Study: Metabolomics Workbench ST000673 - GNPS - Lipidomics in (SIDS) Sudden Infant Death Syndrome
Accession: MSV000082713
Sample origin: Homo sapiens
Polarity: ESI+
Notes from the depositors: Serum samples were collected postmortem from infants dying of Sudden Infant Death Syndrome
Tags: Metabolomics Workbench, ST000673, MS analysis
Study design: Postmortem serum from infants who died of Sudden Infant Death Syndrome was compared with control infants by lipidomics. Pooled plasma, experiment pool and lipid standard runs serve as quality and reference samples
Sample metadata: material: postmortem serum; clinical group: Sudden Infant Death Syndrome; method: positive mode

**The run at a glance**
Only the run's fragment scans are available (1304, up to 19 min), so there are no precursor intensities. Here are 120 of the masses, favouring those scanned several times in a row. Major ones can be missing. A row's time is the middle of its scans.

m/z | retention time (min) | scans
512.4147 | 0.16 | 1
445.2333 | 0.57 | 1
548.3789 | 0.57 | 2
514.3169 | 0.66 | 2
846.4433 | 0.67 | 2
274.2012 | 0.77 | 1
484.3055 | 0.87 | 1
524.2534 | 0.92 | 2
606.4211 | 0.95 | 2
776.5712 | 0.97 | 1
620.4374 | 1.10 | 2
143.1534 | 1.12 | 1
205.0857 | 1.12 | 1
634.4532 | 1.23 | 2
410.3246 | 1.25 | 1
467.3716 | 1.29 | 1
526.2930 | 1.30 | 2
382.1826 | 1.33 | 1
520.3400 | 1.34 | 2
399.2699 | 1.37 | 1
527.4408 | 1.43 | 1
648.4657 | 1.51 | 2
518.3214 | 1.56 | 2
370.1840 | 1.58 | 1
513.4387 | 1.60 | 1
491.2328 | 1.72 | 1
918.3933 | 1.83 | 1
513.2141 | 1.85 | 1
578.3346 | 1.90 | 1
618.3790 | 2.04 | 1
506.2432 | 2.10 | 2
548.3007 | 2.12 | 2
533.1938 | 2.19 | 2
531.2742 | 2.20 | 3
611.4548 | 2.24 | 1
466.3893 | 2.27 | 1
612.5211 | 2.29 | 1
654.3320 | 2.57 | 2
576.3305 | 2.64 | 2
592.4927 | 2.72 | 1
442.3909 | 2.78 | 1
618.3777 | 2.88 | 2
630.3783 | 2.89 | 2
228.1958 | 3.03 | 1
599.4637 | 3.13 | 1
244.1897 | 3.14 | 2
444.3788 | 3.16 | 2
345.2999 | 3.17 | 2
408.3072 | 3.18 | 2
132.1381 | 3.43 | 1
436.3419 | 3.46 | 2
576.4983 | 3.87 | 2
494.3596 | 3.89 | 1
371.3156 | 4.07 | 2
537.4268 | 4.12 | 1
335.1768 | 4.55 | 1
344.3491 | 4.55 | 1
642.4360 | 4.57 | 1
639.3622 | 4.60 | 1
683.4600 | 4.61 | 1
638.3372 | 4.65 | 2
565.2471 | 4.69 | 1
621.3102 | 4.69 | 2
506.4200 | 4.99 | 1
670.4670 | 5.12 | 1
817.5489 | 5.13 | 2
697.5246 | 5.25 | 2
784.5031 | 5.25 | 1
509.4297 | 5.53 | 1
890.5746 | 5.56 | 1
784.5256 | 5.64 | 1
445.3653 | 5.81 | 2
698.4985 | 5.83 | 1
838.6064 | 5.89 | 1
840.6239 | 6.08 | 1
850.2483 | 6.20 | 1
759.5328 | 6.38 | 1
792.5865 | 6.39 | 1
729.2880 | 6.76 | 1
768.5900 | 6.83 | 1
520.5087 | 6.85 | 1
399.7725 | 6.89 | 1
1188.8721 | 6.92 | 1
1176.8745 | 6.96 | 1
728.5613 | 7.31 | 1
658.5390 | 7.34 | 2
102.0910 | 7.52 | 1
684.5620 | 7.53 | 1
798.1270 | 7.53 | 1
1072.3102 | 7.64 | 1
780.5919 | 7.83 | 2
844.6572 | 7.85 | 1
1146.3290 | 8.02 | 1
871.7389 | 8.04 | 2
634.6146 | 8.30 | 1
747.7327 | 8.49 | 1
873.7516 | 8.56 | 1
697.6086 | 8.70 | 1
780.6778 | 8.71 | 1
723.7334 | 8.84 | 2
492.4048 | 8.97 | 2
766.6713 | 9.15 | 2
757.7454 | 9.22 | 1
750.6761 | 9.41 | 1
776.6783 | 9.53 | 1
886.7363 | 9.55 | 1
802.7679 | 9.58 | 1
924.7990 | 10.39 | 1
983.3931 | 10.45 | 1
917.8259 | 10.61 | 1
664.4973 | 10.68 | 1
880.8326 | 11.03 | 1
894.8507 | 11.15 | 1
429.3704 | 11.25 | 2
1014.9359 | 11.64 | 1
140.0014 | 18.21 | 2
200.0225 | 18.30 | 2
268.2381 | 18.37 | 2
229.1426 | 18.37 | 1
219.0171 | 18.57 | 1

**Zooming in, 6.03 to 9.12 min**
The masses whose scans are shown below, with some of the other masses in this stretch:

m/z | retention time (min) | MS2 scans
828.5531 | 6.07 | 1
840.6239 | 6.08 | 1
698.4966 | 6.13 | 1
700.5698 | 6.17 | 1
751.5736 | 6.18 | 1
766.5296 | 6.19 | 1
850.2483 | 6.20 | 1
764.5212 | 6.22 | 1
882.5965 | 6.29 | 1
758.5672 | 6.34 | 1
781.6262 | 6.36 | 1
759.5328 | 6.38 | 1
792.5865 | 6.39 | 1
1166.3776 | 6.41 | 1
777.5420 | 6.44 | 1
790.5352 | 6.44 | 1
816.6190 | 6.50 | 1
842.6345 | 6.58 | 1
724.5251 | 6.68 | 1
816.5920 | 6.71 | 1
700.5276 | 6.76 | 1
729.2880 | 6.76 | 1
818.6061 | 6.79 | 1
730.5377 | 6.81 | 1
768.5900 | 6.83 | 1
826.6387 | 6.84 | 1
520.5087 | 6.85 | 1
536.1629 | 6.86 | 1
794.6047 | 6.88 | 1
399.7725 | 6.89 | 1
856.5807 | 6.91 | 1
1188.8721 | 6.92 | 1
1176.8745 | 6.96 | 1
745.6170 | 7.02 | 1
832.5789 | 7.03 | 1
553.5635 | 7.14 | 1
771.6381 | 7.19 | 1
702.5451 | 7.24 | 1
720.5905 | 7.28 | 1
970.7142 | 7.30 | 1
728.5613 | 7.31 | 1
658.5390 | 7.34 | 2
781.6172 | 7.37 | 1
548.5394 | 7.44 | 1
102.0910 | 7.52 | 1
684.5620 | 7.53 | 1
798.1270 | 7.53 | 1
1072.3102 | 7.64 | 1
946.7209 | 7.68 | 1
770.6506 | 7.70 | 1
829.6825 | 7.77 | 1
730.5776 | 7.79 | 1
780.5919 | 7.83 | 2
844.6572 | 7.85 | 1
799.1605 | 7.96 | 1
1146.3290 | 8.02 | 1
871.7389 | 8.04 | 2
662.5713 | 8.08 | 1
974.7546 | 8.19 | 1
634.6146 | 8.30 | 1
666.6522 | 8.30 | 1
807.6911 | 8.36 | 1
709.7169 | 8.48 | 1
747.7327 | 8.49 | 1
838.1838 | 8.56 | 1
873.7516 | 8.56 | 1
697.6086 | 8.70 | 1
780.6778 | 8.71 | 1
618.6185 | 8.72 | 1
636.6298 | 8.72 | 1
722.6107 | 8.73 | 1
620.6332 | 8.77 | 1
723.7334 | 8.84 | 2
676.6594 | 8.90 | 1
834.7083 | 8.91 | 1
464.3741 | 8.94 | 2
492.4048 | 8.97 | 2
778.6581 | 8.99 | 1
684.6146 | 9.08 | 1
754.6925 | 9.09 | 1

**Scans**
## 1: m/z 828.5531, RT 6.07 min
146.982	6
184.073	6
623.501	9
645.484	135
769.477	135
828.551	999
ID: Ion C46H80NNaO8P+, likely [M+Na]+ of C46H80NO8P; structure open. (p = 0.92). Class: Glycerophospholipids.
Peaks:
146.982 C2H5NaO4P+
769.477 C43H71NaO8P+ (loss of C3H9N)
828.551 precursor

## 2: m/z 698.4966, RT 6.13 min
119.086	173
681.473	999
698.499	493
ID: Tentative composition C42H68NO7+. (p = 0.58).
Ranked candidates for C42H64O7 [M+NH4]+:
CCCCCCCCCCCCCCCCCC(=O)OCC(O)C1OC(c2ccc(C)c(C)c2)OC2COC(c3ccc(C)c(C)c3)OC21 (14%)
not listed (86%)
Peaks:
119.086 C9H11+
681.473 C42H65O7+ (loss of NH3)
698.499 precursor

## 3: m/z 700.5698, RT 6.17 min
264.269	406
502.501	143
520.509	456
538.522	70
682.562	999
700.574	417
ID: hexosylceramide; HexCer 18:1;O2/16:0; C40H77NO8; [M+H]+.
Peaks:
264.269 C18H34N+
502.501 C34H64NO+ (loss of C6H14O7)
520.509 C34H66NO2+ (loss of C6H12O6)
538.522 C34H68NO3+ (loss of C6H10O5)
682.562 C40H76NO7+ (loss of H2O)
700.574 precursor

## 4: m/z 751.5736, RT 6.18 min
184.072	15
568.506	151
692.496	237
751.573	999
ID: Ion formula C41H81N2NaO6P+; adduct and structure open.

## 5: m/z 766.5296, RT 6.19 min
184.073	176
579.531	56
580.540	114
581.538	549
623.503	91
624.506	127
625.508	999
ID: Tentative composition C43H75NO8P+. The selected precursor is its M+2 isotope peak. (p = 0.80)

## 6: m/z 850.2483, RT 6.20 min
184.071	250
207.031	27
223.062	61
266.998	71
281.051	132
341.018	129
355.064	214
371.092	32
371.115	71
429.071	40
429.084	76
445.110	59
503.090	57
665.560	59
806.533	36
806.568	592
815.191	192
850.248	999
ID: Reads as siloxane background ion. A better scan would help confirm this. (p = 0.93)

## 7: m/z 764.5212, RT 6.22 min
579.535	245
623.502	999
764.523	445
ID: PE 38:6, C43H74NO8P, [M+H]+; phosphatidylethanolamine by its class-specific fragments. Sum composition; the individual chains are not resolved.
Peaks:
579.535 C37H71O4+ (loss of C6H4NO4P)
764.523 precursor

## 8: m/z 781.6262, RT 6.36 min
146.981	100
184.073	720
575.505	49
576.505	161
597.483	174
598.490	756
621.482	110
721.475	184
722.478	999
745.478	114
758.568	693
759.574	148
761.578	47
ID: Tentative composition C45H86N2O6P+. A better scan would help confirm this.

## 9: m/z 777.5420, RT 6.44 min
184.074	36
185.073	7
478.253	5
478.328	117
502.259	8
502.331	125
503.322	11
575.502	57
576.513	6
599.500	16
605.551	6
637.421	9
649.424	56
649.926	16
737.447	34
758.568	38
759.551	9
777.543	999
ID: Tentative composition C45H78O8P+. Another ion of the same compound would help confirm this.

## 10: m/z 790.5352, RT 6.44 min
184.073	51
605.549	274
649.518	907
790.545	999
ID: The ion is best explained as C45H77NO8P+.
Peaks:
184.073 C5H15NO4P+
605.549 C39H73O4+ (loss of C6H4NO4P)
790.545 precursor

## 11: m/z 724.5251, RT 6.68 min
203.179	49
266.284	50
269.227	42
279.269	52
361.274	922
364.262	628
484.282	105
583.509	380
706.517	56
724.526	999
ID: A weak lead: PE O-36:5, C41H74NO7P, [M+H]+. (p = 0.59).
Peaks:
203.179 C15H23+
266.284 C18H36N+
269.227 C20H29+
279.269 C19H35O+
361.274 C23H37O3+
364.262 C18H39NO4P+
484.282 C25H43NO6P+
583.509 C39H67O3+ (loss of C2H8NO4P)
706.517 C41H73NO6P+ (loss of H2O)
724.526 precursor

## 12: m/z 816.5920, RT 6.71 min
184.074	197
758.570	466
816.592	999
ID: Ion formula C48H83NO7P+; adduct and structure open.

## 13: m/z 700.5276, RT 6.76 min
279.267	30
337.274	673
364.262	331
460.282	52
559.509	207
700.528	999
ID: A weak lead: PE O-34:3, C39H74NO7P, [M+H]+. (p = 0.58).
Peaks:
279.267 C19H35O+
337.274 C21H37O3+
364.262 C18H39NO4P+
460.282 C23H43NO6P+
559.509 C37H67O3+ (loss of C2H8NO4P)
700.528 precursor

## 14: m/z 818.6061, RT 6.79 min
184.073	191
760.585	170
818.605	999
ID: Ion C48H85NO7P+, likely [M+H]+ of C48H84NO7P; structure open. (p = 0.82).
Peaks:
184.073 C5H15NO4P+
818.605 precursor

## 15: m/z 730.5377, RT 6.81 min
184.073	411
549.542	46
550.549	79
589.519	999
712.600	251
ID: Ion formula C40H77NO8P+; adduct and structure open. (p = 0.98). Class: Glycerophospholipids.
Peaks:
184.073 C5H15NO4P+
589.519 C38H69O4+ (loss of C2H8NO4P)

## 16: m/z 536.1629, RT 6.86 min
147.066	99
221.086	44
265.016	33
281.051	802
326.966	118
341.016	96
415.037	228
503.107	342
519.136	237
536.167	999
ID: Reads as siloxane background ion. (p = 0.95)

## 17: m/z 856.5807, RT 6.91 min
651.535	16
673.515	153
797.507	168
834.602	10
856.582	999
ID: Ion C48H84NNaO8P+, likely [M+Na]+ of C48H84NO8P; structure open. (p = 0.88). Class: Glycerophospholipids.
Peaks:
797.507 C45H75NaO8P+ (loss of C3H9N)
856.582 precursor

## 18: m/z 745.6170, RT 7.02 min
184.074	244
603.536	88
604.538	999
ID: Ion formula C42H86N2O6P+; adduct and structure open.

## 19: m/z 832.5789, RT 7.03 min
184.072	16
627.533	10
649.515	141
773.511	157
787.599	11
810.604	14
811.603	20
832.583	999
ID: Ion C46H84NNaO8P+, likely [M+Na]+ of C46H84NO8P; structure open. (p = 0.80). Class: Glycerophospholipids.
Peaks:
773.511 C43H75NaO8P+ (loss of C3H9N)
832.583 precursor

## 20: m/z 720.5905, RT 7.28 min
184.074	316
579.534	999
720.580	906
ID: A weak lead: PC O-32:0, C40H83NO7P, [M]+. (p = 0.61).
Peaks:
184.074 C5H15NO4P+
579.534 C37H71O4+

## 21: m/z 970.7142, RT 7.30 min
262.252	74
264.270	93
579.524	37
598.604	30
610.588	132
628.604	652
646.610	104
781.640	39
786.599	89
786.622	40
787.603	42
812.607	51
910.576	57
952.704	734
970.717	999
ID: Ion formula C54H100NO13+; adduct and structure open. (p = 0.97). Class: Sphingolipids.
Peaks:
262.252 C18H32N+
264.270 C18H34N+
628.604 C42H78NO2+
781.640 C43H89O11+ (loss of C11H11NO2)
786.599 C40H84NO13+ (loss of C14H16)
812.607 C42H86NO13+ (loss of C12H14)
970.717 precursor

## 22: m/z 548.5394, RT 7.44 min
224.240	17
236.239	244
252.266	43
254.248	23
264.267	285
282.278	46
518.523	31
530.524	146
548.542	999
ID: Ion formula C36H70NO2+; adduct and structure open. Another ion of the same compound would help confirm this.

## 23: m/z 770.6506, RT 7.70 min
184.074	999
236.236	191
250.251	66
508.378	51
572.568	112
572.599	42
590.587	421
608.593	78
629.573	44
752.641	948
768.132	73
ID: Mass differences fit H2O to 752.641, C6H12O6 to 590.587. No confident formula. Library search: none.

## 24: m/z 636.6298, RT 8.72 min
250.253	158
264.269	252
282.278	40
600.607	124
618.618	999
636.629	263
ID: Ion formula C41H82NO3+; adduct and structure open. (p = 1.00). Class: Sphingolipids.
Peaks:
250.253 C17H32N+
264.269 C18H34N+
282.278 C18H36NO+
600.607 C41H78NO+ (loss of 2 H2O)
618.618 C41H80NO2+ (loss of H2O)
636.629 precursor

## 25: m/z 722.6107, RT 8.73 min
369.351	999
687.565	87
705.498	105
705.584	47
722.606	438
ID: Probably CE 20:4;O2, C47H76O4, as [M+NH4]+. (p = 0.86).
Peaks:
369.351 C27H45+
705.584 C47H77O4+ (loss of NH3)
722.606 precursor

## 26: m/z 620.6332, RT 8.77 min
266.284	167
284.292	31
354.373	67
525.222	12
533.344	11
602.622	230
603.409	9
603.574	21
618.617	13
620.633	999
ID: Ion formula C41H82NO2+; adduct and structure open. (p = 1.00). Class: Sphingolipids.
Peaks:
266.284 C18H36N+
354.373 C23H48NO+
602.622 C41H80NO+ (loss of H2O)
620.633 precursor

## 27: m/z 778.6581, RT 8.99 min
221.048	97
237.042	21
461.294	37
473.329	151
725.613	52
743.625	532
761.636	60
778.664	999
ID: Mass differences fit NH3 to 761.636, H2O + NH3 to 743.625. No confident formula. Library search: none.

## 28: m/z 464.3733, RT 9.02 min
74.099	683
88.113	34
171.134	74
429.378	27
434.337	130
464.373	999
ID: Tentative composition C28H50NO4+. A better scan would help confirm this.

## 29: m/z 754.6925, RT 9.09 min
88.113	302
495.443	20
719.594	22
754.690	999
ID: Ion formula C46H92NO6+; adduct and structure open. A better scan would help confirm this.

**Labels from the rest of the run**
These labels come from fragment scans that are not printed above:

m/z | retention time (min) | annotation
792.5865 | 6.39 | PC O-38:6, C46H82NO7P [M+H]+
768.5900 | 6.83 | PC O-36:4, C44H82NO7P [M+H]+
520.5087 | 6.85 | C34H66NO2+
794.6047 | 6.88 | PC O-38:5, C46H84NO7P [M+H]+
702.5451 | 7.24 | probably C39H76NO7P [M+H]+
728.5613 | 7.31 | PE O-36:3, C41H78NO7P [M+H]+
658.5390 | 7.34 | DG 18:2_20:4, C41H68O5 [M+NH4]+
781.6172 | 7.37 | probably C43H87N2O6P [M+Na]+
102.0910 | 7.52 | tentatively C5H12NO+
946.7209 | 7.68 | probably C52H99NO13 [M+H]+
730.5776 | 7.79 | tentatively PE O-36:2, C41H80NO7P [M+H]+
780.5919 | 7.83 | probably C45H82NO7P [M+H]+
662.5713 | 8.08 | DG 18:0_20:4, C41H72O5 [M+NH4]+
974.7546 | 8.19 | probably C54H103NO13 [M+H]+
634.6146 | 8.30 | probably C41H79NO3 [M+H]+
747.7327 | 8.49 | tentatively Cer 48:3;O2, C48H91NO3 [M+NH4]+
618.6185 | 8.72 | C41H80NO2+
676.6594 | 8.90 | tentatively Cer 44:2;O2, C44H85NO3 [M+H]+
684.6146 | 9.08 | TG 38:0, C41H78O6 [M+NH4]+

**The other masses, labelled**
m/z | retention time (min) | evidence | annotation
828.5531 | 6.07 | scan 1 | probably C46H80NO8P [M+Na]+
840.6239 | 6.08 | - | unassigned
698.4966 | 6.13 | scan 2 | tentatively C42H68NO7+
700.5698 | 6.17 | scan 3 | HexCer 18:1;O2/16:0, C40H77NO8 [M+H]+
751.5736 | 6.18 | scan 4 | probably C41H81N2NaO6P+
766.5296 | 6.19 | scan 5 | perhaps an isotope peak of C43H75NO8P+
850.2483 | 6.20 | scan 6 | probably a siloxane background ion
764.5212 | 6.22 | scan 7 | PE 38:6, C43H74NO8P [M+H]+
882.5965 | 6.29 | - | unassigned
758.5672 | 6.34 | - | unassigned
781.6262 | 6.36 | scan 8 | tentatively C45H86N2O6P+
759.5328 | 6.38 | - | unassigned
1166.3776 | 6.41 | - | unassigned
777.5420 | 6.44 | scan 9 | tentatively C45H78O8P+
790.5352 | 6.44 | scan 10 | C45H77NO8P+
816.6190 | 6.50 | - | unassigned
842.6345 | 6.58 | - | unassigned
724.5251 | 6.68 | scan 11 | tentatively PE O-36:5, C41H74NO7P [M+H]+
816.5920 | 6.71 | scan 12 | probably C48H83NO7P+
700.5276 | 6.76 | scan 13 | tentatively PE O-34:3, C39H74NO7P [M+H]+
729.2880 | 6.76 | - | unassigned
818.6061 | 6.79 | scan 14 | probably C48H84NO7P [M+H]+
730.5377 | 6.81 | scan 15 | C40H77NO8P+
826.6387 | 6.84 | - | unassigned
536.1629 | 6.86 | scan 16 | probably a siloxane background ion
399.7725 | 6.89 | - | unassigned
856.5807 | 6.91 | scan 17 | probably C48H84NO8P [M+Na]+
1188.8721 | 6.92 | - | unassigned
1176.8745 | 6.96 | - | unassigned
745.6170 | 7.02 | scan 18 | probably C42H86N2O6P+
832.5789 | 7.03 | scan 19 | probably C46H84NO8P [M+Na]+
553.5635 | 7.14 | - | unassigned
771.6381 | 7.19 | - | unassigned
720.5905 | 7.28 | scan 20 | tentatively PC O-32:0, C40H83NO7P [M]+
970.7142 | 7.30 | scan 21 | C54H100NO13+
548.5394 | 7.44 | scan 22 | probably C36H70NO2+
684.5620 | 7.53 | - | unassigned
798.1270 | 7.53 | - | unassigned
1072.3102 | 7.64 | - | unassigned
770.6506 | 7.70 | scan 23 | unassigned
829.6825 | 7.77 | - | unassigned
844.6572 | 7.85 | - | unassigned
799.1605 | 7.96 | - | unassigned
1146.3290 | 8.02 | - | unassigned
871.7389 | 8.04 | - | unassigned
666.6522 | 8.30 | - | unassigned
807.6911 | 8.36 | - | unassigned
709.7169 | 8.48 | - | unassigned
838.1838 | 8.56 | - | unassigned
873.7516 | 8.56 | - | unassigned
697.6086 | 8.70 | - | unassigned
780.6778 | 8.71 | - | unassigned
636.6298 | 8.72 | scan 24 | C41H82NO3+
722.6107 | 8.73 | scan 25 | likely CE 20:4;O2, C47H76O4 [M+NH4]+
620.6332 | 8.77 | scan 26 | C41H82NO2+
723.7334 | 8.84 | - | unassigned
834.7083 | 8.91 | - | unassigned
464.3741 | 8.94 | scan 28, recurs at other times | tentatively C28H50NO4+ (perhaps background, or a peak's tail)
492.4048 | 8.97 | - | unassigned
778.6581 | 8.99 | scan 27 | unassigned
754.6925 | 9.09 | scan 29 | probably C46H92NO6+